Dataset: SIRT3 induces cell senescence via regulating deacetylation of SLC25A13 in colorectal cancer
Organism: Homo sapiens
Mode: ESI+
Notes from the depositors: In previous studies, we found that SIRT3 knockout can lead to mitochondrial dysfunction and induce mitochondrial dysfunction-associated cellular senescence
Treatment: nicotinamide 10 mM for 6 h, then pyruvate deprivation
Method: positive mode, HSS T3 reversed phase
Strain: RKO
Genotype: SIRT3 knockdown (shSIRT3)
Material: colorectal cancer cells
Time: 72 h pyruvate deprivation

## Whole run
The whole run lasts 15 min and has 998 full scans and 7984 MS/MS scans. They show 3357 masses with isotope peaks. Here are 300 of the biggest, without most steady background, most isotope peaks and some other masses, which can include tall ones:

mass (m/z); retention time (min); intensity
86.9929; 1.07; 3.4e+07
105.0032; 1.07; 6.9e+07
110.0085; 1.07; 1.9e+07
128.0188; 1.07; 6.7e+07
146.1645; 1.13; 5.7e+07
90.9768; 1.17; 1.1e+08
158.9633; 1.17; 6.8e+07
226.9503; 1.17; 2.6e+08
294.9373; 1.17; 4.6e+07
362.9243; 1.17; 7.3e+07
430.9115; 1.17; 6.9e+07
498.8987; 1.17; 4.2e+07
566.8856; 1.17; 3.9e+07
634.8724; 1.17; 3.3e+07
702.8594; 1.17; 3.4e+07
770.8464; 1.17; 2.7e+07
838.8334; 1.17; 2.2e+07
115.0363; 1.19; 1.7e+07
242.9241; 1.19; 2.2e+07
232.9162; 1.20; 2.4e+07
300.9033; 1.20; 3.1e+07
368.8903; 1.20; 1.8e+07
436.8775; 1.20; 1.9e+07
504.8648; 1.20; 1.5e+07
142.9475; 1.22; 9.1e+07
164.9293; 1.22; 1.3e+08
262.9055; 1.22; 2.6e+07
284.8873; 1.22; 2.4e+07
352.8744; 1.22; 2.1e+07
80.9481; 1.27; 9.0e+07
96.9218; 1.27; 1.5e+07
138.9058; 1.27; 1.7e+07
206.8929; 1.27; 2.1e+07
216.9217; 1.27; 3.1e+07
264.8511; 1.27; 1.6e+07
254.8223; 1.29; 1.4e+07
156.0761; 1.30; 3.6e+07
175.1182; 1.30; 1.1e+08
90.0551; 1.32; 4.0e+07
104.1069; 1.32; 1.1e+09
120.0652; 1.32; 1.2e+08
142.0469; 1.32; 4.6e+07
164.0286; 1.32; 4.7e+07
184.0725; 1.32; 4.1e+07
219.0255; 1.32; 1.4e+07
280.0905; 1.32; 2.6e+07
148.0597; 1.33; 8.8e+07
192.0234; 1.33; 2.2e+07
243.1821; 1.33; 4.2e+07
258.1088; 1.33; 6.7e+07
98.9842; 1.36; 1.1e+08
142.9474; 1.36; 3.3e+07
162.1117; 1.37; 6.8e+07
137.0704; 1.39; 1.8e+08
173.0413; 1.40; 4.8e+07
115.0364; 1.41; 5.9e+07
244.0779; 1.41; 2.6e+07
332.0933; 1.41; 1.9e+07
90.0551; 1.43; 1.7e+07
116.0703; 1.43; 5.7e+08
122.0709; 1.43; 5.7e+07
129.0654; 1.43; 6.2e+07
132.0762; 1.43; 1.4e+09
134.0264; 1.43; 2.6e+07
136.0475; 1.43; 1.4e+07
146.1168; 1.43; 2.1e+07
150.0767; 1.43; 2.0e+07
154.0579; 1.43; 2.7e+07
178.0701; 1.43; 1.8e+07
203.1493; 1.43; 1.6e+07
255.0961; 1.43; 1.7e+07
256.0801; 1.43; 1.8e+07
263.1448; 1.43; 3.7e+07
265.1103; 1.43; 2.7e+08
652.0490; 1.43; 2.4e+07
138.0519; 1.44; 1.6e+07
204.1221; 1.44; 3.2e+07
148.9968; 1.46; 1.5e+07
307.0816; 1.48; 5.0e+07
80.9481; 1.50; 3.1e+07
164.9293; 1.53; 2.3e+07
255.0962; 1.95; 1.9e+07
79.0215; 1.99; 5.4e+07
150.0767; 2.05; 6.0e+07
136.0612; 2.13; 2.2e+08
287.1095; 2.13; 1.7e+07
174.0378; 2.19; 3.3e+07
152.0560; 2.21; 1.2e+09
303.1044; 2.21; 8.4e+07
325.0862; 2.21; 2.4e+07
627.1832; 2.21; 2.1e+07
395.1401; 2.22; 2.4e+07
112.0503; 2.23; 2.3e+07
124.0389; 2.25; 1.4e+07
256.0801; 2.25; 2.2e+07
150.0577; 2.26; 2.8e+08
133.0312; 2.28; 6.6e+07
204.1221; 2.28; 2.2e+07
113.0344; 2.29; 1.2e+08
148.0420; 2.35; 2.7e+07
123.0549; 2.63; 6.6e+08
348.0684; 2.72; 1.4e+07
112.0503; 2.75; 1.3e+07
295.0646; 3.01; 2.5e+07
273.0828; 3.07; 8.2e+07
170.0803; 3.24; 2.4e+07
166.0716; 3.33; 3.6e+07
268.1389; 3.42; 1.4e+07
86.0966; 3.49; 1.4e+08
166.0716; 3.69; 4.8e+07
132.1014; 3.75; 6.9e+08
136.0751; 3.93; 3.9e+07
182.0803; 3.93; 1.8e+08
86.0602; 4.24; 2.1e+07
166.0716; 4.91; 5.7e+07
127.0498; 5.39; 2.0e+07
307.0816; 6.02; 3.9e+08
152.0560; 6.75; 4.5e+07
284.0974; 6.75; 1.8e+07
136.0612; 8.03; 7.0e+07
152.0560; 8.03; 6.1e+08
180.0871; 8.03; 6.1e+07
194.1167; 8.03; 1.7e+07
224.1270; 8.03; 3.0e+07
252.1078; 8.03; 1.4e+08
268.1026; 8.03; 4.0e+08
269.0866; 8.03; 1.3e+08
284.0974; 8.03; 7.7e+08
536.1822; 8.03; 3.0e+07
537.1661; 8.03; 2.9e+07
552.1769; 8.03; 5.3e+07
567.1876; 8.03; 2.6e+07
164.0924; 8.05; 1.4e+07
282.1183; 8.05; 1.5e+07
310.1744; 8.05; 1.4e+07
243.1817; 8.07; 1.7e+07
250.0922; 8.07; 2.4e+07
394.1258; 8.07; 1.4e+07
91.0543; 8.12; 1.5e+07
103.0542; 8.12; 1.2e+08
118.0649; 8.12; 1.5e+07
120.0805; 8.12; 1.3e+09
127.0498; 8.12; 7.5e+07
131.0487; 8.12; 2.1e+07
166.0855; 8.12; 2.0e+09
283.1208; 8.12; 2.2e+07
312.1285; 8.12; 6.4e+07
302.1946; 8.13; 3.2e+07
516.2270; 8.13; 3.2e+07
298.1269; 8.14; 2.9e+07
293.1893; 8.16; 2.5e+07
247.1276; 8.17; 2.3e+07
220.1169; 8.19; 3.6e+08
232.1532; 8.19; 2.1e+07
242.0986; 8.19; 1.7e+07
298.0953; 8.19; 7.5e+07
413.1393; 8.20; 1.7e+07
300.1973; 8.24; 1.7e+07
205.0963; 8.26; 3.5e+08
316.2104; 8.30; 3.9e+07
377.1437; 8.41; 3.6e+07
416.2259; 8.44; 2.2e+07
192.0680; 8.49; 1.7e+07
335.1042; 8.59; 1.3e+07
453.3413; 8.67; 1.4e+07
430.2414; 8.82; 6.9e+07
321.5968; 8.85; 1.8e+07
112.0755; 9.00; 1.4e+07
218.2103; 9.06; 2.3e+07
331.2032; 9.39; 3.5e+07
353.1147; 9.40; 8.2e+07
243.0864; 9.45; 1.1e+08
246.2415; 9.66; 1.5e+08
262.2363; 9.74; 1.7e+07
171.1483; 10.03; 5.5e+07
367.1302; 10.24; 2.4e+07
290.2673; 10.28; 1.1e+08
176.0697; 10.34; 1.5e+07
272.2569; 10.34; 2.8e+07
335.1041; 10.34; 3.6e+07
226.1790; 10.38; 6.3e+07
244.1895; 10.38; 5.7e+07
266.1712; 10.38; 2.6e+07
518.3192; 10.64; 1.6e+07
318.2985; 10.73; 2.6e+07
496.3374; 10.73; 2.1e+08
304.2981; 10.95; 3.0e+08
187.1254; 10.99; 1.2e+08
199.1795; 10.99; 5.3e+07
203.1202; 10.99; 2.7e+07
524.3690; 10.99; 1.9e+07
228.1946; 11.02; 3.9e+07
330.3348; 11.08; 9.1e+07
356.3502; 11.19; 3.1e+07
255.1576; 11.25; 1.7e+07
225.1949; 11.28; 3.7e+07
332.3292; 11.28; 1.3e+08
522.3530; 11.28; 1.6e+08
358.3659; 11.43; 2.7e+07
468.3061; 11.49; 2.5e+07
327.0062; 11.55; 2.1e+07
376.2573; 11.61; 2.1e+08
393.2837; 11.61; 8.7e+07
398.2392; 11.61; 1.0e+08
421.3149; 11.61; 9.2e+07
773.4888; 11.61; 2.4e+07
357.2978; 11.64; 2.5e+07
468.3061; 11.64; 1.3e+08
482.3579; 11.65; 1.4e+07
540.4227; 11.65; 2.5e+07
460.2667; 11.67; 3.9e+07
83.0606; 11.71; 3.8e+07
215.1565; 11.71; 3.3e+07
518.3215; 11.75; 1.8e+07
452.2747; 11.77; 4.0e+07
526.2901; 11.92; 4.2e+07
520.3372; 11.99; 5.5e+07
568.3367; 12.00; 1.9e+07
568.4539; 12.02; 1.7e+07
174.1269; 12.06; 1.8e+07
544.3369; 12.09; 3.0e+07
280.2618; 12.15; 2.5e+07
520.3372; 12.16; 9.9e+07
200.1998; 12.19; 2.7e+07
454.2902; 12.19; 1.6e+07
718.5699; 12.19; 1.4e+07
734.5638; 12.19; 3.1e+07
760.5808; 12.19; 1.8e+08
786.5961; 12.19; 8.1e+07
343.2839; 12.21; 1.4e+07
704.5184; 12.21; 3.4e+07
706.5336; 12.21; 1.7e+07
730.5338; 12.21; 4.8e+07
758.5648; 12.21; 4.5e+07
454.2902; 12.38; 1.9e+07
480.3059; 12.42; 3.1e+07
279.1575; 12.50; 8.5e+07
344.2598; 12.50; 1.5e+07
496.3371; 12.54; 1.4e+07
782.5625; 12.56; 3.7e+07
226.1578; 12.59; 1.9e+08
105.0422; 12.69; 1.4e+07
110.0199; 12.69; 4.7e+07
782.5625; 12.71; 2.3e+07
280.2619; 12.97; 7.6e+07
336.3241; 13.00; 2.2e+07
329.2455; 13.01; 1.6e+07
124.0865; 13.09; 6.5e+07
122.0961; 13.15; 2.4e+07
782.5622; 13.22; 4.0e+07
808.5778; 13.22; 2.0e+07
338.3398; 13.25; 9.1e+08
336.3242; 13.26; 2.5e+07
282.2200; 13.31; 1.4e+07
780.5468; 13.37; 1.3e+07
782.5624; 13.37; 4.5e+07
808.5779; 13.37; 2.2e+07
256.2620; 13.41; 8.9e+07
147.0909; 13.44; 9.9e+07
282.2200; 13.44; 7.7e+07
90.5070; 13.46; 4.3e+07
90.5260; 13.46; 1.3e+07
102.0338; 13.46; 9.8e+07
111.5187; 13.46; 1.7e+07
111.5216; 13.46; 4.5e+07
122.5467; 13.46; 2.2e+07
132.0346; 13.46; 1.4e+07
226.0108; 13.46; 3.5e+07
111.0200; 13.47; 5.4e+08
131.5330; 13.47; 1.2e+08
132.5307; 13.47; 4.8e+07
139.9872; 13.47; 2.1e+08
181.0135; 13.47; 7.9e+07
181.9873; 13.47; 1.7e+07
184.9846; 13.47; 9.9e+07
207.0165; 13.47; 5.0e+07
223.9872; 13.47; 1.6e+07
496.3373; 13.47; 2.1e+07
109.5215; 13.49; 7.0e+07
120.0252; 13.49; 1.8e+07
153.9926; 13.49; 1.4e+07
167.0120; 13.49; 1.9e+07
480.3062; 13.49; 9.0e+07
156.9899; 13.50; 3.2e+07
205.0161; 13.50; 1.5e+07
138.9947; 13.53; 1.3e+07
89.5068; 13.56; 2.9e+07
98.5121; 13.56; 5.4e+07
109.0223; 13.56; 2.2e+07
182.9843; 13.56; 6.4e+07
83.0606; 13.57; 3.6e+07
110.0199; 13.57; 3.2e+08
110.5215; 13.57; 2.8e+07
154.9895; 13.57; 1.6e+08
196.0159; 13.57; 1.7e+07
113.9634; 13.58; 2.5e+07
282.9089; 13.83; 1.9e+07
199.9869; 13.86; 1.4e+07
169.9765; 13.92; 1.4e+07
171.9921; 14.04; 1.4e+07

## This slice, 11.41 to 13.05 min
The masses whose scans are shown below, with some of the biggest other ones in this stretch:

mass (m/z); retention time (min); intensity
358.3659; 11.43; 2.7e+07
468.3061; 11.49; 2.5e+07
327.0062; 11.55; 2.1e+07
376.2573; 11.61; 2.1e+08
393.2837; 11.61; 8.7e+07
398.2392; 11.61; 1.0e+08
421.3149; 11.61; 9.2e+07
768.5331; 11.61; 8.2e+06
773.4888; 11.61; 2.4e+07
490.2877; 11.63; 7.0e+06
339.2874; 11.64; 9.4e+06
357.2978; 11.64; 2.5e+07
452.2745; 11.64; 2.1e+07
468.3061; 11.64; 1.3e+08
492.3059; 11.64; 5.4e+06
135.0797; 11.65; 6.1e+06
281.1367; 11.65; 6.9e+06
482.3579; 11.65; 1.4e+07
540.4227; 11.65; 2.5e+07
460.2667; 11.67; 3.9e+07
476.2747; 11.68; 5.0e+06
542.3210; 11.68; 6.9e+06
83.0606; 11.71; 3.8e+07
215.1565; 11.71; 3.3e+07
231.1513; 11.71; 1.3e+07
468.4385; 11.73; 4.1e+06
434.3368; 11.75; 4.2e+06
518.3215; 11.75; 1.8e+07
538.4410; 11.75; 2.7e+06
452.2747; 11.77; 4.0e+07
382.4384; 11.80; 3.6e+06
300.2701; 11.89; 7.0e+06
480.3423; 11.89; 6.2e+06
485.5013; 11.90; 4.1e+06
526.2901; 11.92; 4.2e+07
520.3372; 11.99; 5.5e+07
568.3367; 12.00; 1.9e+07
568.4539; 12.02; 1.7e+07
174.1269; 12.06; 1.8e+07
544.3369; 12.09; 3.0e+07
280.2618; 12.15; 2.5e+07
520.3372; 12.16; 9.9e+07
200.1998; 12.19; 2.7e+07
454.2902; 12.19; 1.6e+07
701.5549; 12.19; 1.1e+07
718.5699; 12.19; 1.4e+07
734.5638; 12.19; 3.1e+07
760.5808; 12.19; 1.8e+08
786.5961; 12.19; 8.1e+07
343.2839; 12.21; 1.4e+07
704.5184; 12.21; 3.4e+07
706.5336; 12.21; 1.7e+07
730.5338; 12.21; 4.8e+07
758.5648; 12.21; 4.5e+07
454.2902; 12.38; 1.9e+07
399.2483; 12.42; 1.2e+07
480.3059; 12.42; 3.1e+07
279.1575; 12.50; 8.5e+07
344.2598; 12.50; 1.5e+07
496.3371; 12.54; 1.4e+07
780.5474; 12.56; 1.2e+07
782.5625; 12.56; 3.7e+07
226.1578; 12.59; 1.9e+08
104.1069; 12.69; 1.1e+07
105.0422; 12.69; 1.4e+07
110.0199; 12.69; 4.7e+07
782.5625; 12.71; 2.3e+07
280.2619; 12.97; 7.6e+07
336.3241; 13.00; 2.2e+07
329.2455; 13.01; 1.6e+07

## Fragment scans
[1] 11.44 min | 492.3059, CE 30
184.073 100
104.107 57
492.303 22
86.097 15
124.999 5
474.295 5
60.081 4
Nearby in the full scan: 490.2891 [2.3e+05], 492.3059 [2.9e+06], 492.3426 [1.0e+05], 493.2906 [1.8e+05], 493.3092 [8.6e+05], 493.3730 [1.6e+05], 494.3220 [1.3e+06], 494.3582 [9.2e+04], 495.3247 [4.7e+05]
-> Fragments are those of a lysophosphatidylcholine. Mass fits LPC 16:2, C24H46NO7P, as [M+H]+.
Fragment ions: 60.081 = C3H10N+; 86.097 = C5H12N+; 104.107 = C5H14NO+; 124.999 = C2H6O4P+; 184.073 = C5H15NO4P+; 492.303 = C24H47NO7P+ precursor

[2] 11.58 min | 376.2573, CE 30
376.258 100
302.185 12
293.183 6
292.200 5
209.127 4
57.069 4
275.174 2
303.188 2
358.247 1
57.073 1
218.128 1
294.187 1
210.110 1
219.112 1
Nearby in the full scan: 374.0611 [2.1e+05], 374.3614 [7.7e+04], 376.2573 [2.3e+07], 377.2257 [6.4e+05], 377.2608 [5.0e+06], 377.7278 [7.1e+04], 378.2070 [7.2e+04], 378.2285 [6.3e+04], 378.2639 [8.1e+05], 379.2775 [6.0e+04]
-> Likely CC(C)(C)C(=O)Nc1cc(NC(=O)C(C)(C)C)cc(NC(=O)C(C)(C)C)c1 (C21H33N3O3, [M+H]+). Class: Benzene and substituted derivatives.
Fragment ions: 57.069 = C4H9+ (*C(C)(C)C); 209.127 = C11H17N2O2+; 218.128 = C12H16N3O+; 219.112 = C12H15N2O2+; 302.185 = C17H24N3O2+ (C4H10O lost); 376.258 = C21H34N3O3+ precursor
Possible structures for C21H33N3O3 [M+H]+ (probability): CC(C)(C)C(=O)Nc1cc(NC(=O)C(C)(C)C)cc(NC(=O)C(C)(C)C)c1 0.76; something else 0.24

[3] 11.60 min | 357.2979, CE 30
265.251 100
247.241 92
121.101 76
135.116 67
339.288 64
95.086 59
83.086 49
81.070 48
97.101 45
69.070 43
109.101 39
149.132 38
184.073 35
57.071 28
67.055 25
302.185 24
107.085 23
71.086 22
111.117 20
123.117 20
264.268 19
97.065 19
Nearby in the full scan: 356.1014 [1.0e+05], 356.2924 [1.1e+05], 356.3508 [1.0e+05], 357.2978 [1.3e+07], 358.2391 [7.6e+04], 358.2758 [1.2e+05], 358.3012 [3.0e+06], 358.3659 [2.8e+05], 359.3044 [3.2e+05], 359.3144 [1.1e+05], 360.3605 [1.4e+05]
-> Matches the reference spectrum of MG 18:1: C21H40O4, ion [M+H]+. Compound class: monoacylglycerol.
Fragment ions: 57.071 = C4H9+; 67.055 = C5H7+; 69.070 = C5H9+; 71.086 = C5H11+; 81.070 = C6H9+; 83.086 = C6H11+; 95.086 = C7H11+; 97.065 = C6H9O+; 97.101 = C7H13+; 107.085 = C8H11+; 109.101 = C8H13+; 111.117 = C8H15+; 121.101 = C9H13+; 123.117 = C9H15+; 135.116 = C10H15+; 149.132 = C11H17+; 247.241 = C18H31+; 339.288 = C21H39O3+ (H2O lost)

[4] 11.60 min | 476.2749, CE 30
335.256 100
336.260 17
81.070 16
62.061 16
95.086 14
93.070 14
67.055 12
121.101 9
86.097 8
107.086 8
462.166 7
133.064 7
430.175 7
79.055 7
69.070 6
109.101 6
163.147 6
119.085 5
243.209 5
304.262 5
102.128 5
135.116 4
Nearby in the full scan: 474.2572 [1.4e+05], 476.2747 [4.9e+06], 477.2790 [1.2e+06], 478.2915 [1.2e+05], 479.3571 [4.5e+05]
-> Fragments are those of a lysophosphatidylethanolamine. Mass fits LPE 18:3, C23H42NO7P, as [M+H]+.
Fragment ions: 62.061 = C2H8NO+; 67.055 = C5H7+; 69.070 = C5H9+; 79.055 = C6H7+; 81.070 = C6H9+; 93.070 = C7H9+; 95.086 = C7H11+; 102.128 = C6H16N+; 107.086 = C8H11+; 109.101 = C8H13+; 119.085 = C9H11+; 121.101 = C9H13+; 133.064 = C9H9O+; 135.116 = C10H15+; 163.147 = C12H19+; 243.209 = C18H27+; 304.262 = C20H34NO+

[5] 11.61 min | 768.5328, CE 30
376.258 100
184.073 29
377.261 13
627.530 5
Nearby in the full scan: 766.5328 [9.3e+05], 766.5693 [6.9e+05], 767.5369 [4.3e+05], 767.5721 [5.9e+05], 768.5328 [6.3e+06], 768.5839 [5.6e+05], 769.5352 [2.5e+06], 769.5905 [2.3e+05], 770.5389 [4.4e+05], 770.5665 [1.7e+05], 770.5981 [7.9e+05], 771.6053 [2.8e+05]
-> Elutes with scan 2, and the two masses fit one molecule, C21H33N3O3, as [M+H]+ there and [2M+NH4]+ here. [2M+NH4]+ of C21H33N3O3; best candidate, uncertain: CC(C)(C)C(=O)Nc1cc(NC(=O)C(C)(C)C)cc(NC(=O)C(C)(C)C)c1. Class: Benzene and substituted derivatives. Another ion of the same compound would help confirm this.
Fragment ions: 627.530 = C37H67N6O2+

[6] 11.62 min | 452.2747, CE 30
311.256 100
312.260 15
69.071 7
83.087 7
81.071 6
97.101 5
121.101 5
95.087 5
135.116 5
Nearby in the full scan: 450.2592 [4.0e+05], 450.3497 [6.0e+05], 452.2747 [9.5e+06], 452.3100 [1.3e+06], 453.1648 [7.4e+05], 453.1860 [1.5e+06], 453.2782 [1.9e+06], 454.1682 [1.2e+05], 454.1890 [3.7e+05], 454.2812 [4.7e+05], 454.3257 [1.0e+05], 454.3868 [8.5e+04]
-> [M+H]+ of LPE 16:1, C21H42NO7P (rule-based lipid annotation).
Fragment ions: 97.101 = C7H13+; 121.101 = C9H13+; 135.116 = C10H15+; 311.256 = C19H35O3+

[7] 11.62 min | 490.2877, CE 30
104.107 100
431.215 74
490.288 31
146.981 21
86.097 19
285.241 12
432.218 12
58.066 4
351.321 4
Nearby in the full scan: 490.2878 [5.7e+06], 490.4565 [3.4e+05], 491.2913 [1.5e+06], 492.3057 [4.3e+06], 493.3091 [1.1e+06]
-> LPC 14:0, C22H46NO7P, [M+Na]+ (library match). The spectrum gives chain length, not branching or attachment site. Belongs to lysophosphatidylcholine.
Fragment ions: 86.097 = C5H12N+; 104.107 = C5H14NO+; 146.981 = C2H5NaO4P+; 431.215 = C19H37NaO7P+ (C3H9N lost); 490.288 = C22H46NNaO7P+ precursor

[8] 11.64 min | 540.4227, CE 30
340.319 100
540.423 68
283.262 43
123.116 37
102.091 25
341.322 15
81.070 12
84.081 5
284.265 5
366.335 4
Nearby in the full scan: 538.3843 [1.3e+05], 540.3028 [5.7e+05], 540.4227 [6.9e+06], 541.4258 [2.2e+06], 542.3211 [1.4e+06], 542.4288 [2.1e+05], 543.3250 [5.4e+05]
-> C31H58NO6+; most likely C31H57NO6 as [M+H]+. No structure assigned. Class: Fatty Acyls.
Fragment ions: 81.070 = C6H9+; 84.081 = C5H10N+; 102.091 = C5H12NO+; 123.116 = C9H15+; 340.319 = C21H42NO2+; 540.423 = C31H58NO6+ precursor
Possible structures for C31H57NO6 [M+H]+ (probability): CCCCCCCCCCCCCCCC(=O)OCCN1C(C)(C)CC(OC(=O)CCC(=O)O)CC1(C)C (in silico) 0.23; something else 0.77

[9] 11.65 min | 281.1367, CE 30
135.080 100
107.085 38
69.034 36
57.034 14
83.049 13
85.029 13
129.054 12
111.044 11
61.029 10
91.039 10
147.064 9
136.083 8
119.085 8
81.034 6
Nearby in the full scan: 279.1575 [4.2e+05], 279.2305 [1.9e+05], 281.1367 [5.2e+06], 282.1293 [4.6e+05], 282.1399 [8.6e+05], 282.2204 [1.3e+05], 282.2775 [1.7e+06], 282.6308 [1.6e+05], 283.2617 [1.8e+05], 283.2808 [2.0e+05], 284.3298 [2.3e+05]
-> Ion formula C15H21O5+; adduct and structure open.
Fragment ions: 57.034 = C3H5O+; 61.029 = C2H5O2+; 69.034 = C4H5O+; 81.034 = C5H5O+; 83.049 = C5H7O+; 85.029 = C4H5O2+; 91.039 = C3H7O3+; 107.085 = C8H11+; 111.044 = C6H7O2+; 119.085 = C9H11+; 129.054 = C6H9O3+; 135.080 = C9H11O+; 147.064 = C6H11O4+
Possible structures for C15H22O6 [M+H-H2O]+ (probability): Cc1ccc(C2OC(CO)C(O)C(C(O)CO)O2)cc1C 0.27; Cc1ccc(C2OCC(O)C(C(O)C(O)CO)O2)cc1C 0.09; Cc1ccc(C2OCC(O)C(C(O)C(O)CO)O2)c(C)c1 0.07; something else 0.57

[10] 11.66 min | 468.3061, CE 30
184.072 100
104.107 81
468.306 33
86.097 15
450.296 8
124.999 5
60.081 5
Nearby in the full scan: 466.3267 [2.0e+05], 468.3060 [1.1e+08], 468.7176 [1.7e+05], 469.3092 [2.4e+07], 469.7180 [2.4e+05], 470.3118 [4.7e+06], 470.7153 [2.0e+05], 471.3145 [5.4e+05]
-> Comes out with scan 7, and the two masses fit one molecule, C22H46NO7P, as [M+Na]+ there and [M+H]+ here. lysophosphatidylcholine; LPC 14:0; C22H46NO7P; [M+H]+. Branching and the place of the chain on the backbone are not determined.
Fragment ions: 60.081 = C3H10N+; 86.097 = C5H12N+; 104.107 = C5H14NO+; 124.999 = C2H6O4P+; 184.072 = C5H15NO4P+; 468.306 = C22H47NO7P+ precursor

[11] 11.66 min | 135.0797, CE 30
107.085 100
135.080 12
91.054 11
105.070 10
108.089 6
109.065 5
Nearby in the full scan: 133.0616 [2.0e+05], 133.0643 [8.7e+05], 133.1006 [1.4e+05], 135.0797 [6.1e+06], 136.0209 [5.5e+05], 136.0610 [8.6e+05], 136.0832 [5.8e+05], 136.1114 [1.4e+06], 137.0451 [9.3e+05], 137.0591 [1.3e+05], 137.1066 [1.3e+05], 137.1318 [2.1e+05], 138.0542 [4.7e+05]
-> Comes out with scan 9, whose fragments include this mass, so it may be a piece formed before the scan. From this scan alone: Ion formula C9H11O+; adduct and structure open. Class: Benzene and substituted derivatives.
Fragment ions: 91.054 = C7H7+ (C2H4O lost); 105.070 = C8H9+ (CH2O lost); 107.085 = C8H11+ (CO lost); 109.065 = C7H9O+ (C2H2 lost); 135.080 = C9H11O+ precursor

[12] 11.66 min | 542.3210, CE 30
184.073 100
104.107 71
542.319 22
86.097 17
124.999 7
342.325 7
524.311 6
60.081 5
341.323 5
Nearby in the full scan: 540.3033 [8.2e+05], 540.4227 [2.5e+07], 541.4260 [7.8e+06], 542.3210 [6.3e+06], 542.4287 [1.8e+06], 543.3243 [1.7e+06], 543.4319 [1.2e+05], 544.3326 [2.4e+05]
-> lysophosphatidylcholine; LPC 20:5; C28H48NO7P; [M+H]+. Double-bond position and branching are not determined.
Fragment ions: 60.081 = C3H10N+; 86.097 = C5H12N+; 104.107 = C5H14NO+; 124.999 = C2H6O4P+; 184.073 = C5H15NO4P+; 524.311 = C28H47NO6P+ (H2O lost); 542.319 = C28H49NO7P+ precursor

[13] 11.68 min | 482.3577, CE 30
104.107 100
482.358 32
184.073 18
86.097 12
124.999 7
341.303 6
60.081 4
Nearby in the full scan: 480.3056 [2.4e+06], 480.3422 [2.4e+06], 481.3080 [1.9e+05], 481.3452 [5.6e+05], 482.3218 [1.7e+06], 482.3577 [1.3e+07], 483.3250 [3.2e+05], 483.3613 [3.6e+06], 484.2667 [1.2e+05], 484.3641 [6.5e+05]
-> [M+H]+ of LPC O-16:0, C24H52NO6P; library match, given at the level the spectrum supports. (ether lysophosphatidylcholine).
Fragment ions: 60.081 = C3H10N+; 86.097 = C5H12N+; 104.107 = C5H14NO+; 124.999 = C2H6O4P+; 184.073 = C5H15NO4P+; 482.358 = C24H53NO6P+ precursor

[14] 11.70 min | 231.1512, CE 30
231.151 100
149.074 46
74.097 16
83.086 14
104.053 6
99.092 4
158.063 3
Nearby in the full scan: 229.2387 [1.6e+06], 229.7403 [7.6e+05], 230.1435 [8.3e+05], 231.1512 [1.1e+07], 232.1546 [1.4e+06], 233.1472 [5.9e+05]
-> C11H23N2OS+; most likely C11H22N2OS as [M+H]+. No structure assigned.
Fragment ions: 74.097 = C4H12N+; 83.086 = C6H11+; 99.092 = C5H11N2+; 104.053 = C4H10NS+; 149.074 = C5H13N2OS+ (C6H10 lost); 158.063 = C7H12NOS+ (C4H11N lost); 231.151 = C11H23N2OS+ precursor

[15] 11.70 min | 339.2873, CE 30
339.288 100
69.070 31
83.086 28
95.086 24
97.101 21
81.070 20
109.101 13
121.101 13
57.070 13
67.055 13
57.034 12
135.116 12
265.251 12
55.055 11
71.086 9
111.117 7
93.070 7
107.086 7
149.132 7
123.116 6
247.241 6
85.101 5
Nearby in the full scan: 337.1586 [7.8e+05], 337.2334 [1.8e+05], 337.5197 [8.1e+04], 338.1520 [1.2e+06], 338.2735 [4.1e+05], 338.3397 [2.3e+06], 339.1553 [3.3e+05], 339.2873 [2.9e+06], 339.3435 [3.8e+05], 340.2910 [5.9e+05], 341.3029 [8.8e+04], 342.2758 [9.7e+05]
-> Elutes with scan 3, and together they fit one molecule, C21H40O4, as [M+H]+ there and [M+H-H2O]+ here. So this ion is probably C21H39O3+.
Fragment ions: 55.055 = C4H7+; 57.034 = C3H5O+; 57.070 = C4H9+; 67.055 = C5H7+; 69.070 = C5H9+; 71.086 = C5H11+; 81.070 = C6H9+; 83.086 = C6H11+; 85.101 = C6H13+; 93.070 = C7H9+; 95.086 = C7H11+; 97.101 = C7H13+; 107.086 = C8H11+; 109.101 = C8H13+; 111.117 = C8H15+; 121.101 = C9H13+; 123.116 = C9H15+; 135.116 = C10H15+; 149.132 = C11H17+; 247.241 = C18H31+ (C3H8O3 lost); 339.288 = C21H39O3+ precursor

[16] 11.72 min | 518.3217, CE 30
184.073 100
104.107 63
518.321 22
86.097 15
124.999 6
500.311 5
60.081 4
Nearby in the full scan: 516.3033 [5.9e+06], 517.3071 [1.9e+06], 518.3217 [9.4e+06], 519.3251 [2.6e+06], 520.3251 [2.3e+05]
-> Fragments are those of a lysophosphatidylcholine. Mass fits LPC 18:3, C26H48NO7P, as [M+H]+.
Fragment ions: 60.081 = C3H10N+; 86.097 = C5H12N+; 104.107 = C5H14NO+; 124.999 = C2H6O4P+; 184.073 = C5H15NO4P+; 500.311 = C26H47NO6P+ (H2O lost); 518.321 = C26H49NO7P+ precursor

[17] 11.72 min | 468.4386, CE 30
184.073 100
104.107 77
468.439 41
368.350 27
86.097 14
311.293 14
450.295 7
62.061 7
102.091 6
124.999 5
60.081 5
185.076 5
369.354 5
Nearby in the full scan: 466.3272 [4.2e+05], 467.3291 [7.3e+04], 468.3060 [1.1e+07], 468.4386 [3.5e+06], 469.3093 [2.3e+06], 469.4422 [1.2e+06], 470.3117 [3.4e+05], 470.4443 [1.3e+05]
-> Fragments with one fitting formula: 104.107 C5H14NO+, 102.091 C5H12NO+, 86.097 C5H12N+, 62.061 C2H8NO+. The spectrum may be mixed.

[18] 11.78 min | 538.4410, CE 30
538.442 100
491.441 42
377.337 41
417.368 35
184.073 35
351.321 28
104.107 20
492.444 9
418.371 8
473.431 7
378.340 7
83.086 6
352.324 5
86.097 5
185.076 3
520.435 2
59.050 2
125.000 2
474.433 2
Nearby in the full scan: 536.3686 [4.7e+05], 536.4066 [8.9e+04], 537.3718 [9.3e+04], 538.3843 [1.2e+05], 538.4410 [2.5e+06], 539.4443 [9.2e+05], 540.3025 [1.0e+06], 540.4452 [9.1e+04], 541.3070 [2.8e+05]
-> Fragments with one fitting formula: 104.107 C5H14NO+, 86.097 C5H12N+, 83.086 C6H11+.

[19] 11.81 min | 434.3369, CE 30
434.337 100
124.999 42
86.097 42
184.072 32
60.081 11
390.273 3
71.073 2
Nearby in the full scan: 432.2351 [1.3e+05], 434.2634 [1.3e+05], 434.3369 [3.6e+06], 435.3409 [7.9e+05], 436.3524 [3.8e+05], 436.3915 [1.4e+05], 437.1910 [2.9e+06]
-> C23H49NO4P+; most likely C23H48NO4P as [M+H]+. No structure assigned. Class: Organonitrogen compounds.
Fragment ions: 60.081 = C3H10N+; 86.097 = C5H12N+; 124.999 = C2H6O4P+; 184.072 = C5H15NO4P+; 434.337 = C23H49NO4P+ precursor

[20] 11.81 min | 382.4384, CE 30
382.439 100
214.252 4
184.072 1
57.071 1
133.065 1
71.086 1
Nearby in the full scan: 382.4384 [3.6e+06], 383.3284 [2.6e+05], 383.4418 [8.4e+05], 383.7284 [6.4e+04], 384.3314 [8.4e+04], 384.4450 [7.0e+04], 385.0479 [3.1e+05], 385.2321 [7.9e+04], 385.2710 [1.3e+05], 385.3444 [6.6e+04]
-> C26H56N+; most likely C26H56N as [M]+. No structure assigned. Class: Organonitrogen compounds.
Fragment ions: 57.071 = C4H9+; 71.086 = C5H11+; 214.252 = C14H32N+; 382.439 = C26H56N+ precursor

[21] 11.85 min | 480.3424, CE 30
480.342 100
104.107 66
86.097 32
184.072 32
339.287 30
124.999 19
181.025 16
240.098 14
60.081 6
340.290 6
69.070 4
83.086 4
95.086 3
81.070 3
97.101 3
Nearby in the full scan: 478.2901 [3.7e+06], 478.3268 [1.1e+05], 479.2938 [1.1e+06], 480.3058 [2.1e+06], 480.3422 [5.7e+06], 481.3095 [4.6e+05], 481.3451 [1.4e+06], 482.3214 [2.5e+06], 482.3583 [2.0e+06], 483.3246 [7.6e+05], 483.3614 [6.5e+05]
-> C24H51NO6P+; most likely C24H50NO6P as [M+H]+. No structure assigned. Class: Glycerophospholipids.
Fragment ions: 60.081 = C3H10N+; 69.070 = C5H9+; 81.070 = C6H9+; 83.086 = C6H11+; 86.097 = C5H12N+; 95.086 = C7H11+; 97.101 = C7H13+; 104.107 = C5H14NO+; 124.999 = C2H6O4P+; 181.025 = C5H10O5P+; 184.072 = C5H15NO4P+; 480.342 = C24H51NO6P+ precursor

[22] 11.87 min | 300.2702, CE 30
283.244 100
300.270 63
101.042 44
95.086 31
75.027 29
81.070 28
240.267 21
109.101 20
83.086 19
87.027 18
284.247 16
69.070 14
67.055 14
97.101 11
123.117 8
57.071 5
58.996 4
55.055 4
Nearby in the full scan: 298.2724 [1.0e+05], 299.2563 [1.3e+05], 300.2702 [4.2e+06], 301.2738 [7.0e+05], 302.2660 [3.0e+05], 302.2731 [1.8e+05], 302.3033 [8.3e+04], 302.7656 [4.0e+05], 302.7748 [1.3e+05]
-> C18H38NS+; most likely C18H37NS as [M+H]+. No structure assigned.
Fragment ions: 67.055 = C5H7+; 69.070 = C5H9+; 75.027 = C3H7S+; 81.070 = C6H9+; 83.086 = C6H11+; 87.027 = C4H7S+; 95.086 = C7H11+; 97.101 = C7H13+; 101.042 = C5H9S+; 109.101 = C8H13+; 123.117 = C9H15+; 240.267 = C16H34N+ (C2H4S lost); 300.270 = C18H38NS+ precursor

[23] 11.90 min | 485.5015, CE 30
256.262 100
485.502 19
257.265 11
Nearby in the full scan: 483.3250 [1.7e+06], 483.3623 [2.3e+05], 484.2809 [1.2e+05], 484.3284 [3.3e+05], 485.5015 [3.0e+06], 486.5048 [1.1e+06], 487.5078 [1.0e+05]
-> Formula C30H64N2O2 ([M+H]+), rings plus double bonds: 0. No structure assigned.
Fragment ions: 256.262 = C16H34NO+; 485.502 = C30H65N2O2+ precursor

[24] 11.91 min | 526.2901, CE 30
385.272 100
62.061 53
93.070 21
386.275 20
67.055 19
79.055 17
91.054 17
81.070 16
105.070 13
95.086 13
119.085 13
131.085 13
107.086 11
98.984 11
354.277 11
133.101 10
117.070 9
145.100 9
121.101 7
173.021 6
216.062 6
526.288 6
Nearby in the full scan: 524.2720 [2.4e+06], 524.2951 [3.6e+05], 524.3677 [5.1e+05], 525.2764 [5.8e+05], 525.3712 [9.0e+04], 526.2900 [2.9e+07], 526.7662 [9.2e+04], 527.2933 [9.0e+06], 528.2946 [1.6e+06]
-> lysophosphatidylethanolamine; LPE 22:6; C27H44NO7P; [M+H]+. Double-bond position and branching are not determined.
Fragment ions: 62.061 = C2H8NO+; 67.055 = C5H7+; 79.055 = C6H7+; 81.070 = C6H9+; 91.054 = C7H7+; 93.070 = C7H9+; 95.086 = C7H11+; 98.984 = H4O4P+; 105.070 = C8H9+; 107.086 = C8H11+; 117.070 = C9H9+; 119.085 = C9H11+; 121.101 = C9H13+; 131.085 = C10H11+; 133.101 = C10H13+; 145.100 = C11H13+; 173.021 = C3H10O6P+; 216.062 = C5H15NO6P+; 526.288 = C27H45NO7P+ precursor

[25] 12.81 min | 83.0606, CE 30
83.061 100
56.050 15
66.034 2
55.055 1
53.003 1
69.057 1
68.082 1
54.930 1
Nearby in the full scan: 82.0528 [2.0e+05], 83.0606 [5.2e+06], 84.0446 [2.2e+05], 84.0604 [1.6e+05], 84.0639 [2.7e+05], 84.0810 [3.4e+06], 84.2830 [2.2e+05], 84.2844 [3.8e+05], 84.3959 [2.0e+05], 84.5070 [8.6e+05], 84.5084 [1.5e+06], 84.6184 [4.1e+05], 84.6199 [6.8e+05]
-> C4H7N2+; most likely C4H6N2 as [M+H]+. No structure assigned.
Fragment ions: 56.050 = C3H6N+ (HCN lost); 66.034 = C4H4N+ (NH3 lost); 83.061 = C4H7N2+ precursor
Possible structures for C4H6N2 [M+H]+ (probability): Fomepizole, Cc1cn[nH]c1 0.23; 4-methylimidazole, Cc1cnc[nH]1 0.06; 1-Methylimidazole, Cn1ccnc1 0.05; 2-Methylimidazole, Cc1ncc[nH]1 0.04; something else 0.62

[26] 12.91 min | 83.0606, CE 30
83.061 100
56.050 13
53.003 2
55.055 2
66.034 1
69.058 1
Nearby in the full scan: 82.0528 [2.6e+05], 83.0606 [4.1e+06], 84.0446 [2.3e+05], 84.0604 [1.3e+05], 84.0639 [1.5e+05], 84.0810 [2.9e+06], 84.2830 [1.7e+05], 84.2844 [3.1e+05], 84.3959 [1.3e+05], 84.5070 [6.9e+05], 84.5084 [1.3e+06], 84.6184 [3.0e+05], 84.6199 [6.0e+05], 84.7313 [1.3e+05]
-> C4H7N2+; most likely C4H6N2 as [M+H]+. No structure assigned.
Fragment ions: 56.050 = C3H6N+ (HCN lost); 66.034 = C4H4N+ (NH3 lost); 83.061 = C4H7N2+ precursor
Possible structures for C4H6N2 [M+H]+ (probability): Fomepizole, Cc1cn[nH]c1 0.23; 4-methylimidazole, Cc1cnc[nH]1 0.06; 1-Methylimidazole, Cn1ccnc1 0.05; 2-Methylimidazole, Cc1ncc[nH]1 0.04; something else 0.62

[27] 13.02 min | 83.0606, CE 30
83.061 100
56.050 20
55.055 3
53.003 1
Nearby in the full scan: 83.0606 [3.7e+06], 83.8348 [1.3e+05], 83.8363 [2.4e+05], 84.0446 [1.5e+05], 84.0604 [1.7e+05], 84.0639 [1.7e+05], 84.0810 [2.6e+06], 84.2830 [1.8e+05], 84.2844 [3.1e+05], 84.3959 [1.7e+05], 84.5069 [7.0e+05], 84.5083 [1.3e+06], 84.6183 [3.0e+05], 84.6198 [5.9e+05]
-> C4H7N2+; most likely C4H6N2 as [M+H]+. No structure assigned.
Fragment ions: 56.050 = C3H6N+ (HCN lost); 83.061 = C4H7N2+ precursor
Possible structures for C4H6N2 [M+H]+ (probability): Fomepizole, Cc1cn[nH]c1 0.23; 4-methylimidazole, Cc1cnc[nH]1 0.06; 1-Methylimidazole, Cn1ccnc1 0.05; 2-Methylimidazole, Cc1ncc[nH]1 0.04; something else 0.62

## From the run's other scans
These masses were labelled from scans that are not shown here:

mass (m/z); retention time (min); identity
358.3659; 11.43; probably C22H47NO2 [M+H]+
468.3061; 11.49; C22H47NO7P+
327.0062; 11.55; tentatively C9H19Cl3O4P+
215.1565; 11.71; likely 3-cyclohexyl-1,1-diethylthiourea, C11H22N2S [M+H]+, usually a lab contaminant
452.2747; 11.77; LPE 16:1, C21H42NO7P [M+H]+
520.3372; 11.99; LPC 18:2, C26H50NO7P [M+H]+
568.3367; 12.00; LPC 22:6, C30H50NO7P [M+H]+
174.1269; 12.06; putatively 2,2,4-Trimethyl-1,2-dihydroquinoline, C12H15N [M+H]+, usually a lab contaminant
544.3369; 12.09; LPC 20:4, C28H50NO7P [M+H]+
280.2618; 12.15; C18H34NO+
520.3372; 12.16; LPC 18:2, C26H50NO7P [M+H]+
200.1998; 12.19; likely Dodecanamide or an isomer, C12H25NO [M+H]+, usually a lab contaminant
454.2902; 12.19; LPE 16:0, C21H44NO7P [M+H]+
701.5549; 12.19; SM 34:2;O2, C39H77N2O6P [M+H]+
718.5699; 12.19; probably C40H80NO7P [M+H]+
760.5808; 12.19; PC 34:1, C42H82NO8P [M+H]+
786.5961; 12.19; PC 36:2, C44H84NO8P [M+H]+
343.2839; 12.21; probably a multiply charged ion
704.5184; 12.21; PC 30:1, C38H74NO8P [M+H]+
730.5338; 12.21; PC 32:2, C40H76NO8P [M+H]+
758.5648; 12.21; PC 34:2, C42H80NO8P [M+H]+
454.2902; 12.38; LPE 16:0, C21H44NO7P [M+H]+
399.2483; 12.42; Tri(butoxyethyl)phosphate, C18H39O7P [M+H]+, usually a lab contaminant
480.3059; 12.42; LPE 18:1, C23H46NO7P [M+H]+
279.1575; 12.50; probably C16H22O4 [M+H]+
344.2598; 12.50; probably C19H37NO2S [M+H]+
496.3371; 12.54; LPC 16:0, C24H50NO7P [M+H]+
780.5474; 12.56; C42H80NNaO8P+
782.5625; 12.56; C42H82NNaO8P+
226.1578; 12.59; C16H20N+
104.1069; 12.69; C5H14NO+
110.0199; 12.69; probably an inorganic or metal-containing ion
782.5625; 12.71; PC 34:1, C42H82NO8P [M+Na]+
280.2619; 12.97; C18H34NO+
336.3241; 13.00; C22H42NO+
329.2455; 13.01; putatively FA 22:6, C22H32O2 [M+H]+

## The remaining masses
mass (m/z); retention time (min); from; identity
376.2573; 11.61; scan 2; likely CC(C)(C)C(=O)Nc1cc(NC(=O)C(C)(C)C)cc(NC(=O)C(C)(C)C)c1, C21H33N3O3 [M+H]+, usually a lab contaminant
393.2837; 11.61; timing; probably [M+NH4]+ of the molecule that gives 376.2573 (C21H33N3O3), usually a lab contaminant
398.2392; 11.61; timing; probably [M+Na]+ of the molecule that gives 376.2573 (C21H33N3O3), usually a lab contaminant
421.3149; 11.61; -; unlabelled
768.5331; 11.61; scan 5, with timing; probably [2M+NH4]+ of the molecule that gives 376.2573 (C21H33N3O3), usually a lab contaminant
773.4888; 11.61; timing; probably [2M+Na]+ of the molecule that gives 376.2573 (C21H33N3O3), usually a lab contaminant
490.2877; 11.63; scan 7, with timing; probably [M+Na]+ of the molecule that gives 468.3061 (LPC 14:0)
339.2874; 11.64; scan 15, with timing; probably [M+H-H2O]+ of the molecule that gives 357.2978 (putatively MG 18:1)
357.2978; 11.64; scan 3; putatively MG 18:1, C21H40O4 [M+H]+
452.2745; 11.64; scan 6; LPE 16:1, C21H42NO7P [M+H]+
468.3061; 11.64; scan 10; LPC 14:0, C22H46NO7P [M+H]+
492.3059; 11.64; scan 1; LPC 16:2, C24H46NO7P [M+H]+
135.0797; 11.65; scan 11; C9H11O+
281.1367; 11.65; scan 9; C15H21O5+
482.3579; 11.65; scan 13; putatively LPC O-16:0, C24H52NO6P [M+H]+
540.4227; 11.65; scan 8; probably C31H57NO6 [M+H]+
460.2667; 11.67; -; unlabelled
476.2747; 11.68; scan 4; LPE 18:3, C23H42NO7P [M+H]+
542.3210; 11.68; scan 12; LPC 20:5, C28H48NO7P [M+H]+
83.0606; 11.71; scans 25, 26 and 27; probably C4H6N2 [M+H]+
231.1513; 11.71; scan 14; probably C11H22N2OS [M+H]+
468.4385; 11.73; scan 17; unlabelled
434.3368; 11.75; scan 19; probably C23H48NO4P [M+H]+
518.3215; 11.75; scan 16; LPC 18:3, C26H48NO7P [M+H]+
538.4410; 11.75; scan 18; unlabelled
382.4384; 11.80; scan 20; probably C26H56N [M]+
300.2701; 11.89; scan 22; probably C18H37NS [M+H]+
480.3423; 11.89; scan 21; probably C24H50NO6P [M+H]+
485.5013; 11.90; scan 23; probably C30H64N2O2 [M+H]+
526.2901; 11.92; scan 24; LPE 22:6, C27H44NO7P [M+H]+
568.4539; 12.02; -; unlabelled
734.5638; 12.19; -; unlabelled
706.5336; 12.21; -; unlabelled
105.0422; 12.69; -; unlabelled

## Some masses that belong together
- At 11.61 min, 5 masses probably come from one molecule, likely CC(C)(C)C(=O)Nc1cc(NC(=O)C(C)(C)C)cc(NC(=O)C(C)(C)C)c1 (C21H33N3O3), usually a lab contaminant: 376.2573 [M+H]+, 398.2392 [M+Na]+, 393.2837 [M+NH4]+, 773.4888 [2M+Na]+ and 768.5331 [2M+NH4]+.
- At 11.64 min, 2 masses probably come from one molecule, LPC 14:0 (C22H46NO7P): 468.3061 [M+H]+ and 490.2877 [M+Na]+.
- At 11.64 min, 2 masses probably come from one molecule, putatively MG 18:1 (C21H40O4): 357.2978 [M+H]+ and 339.2874 [M+H-H2O]+.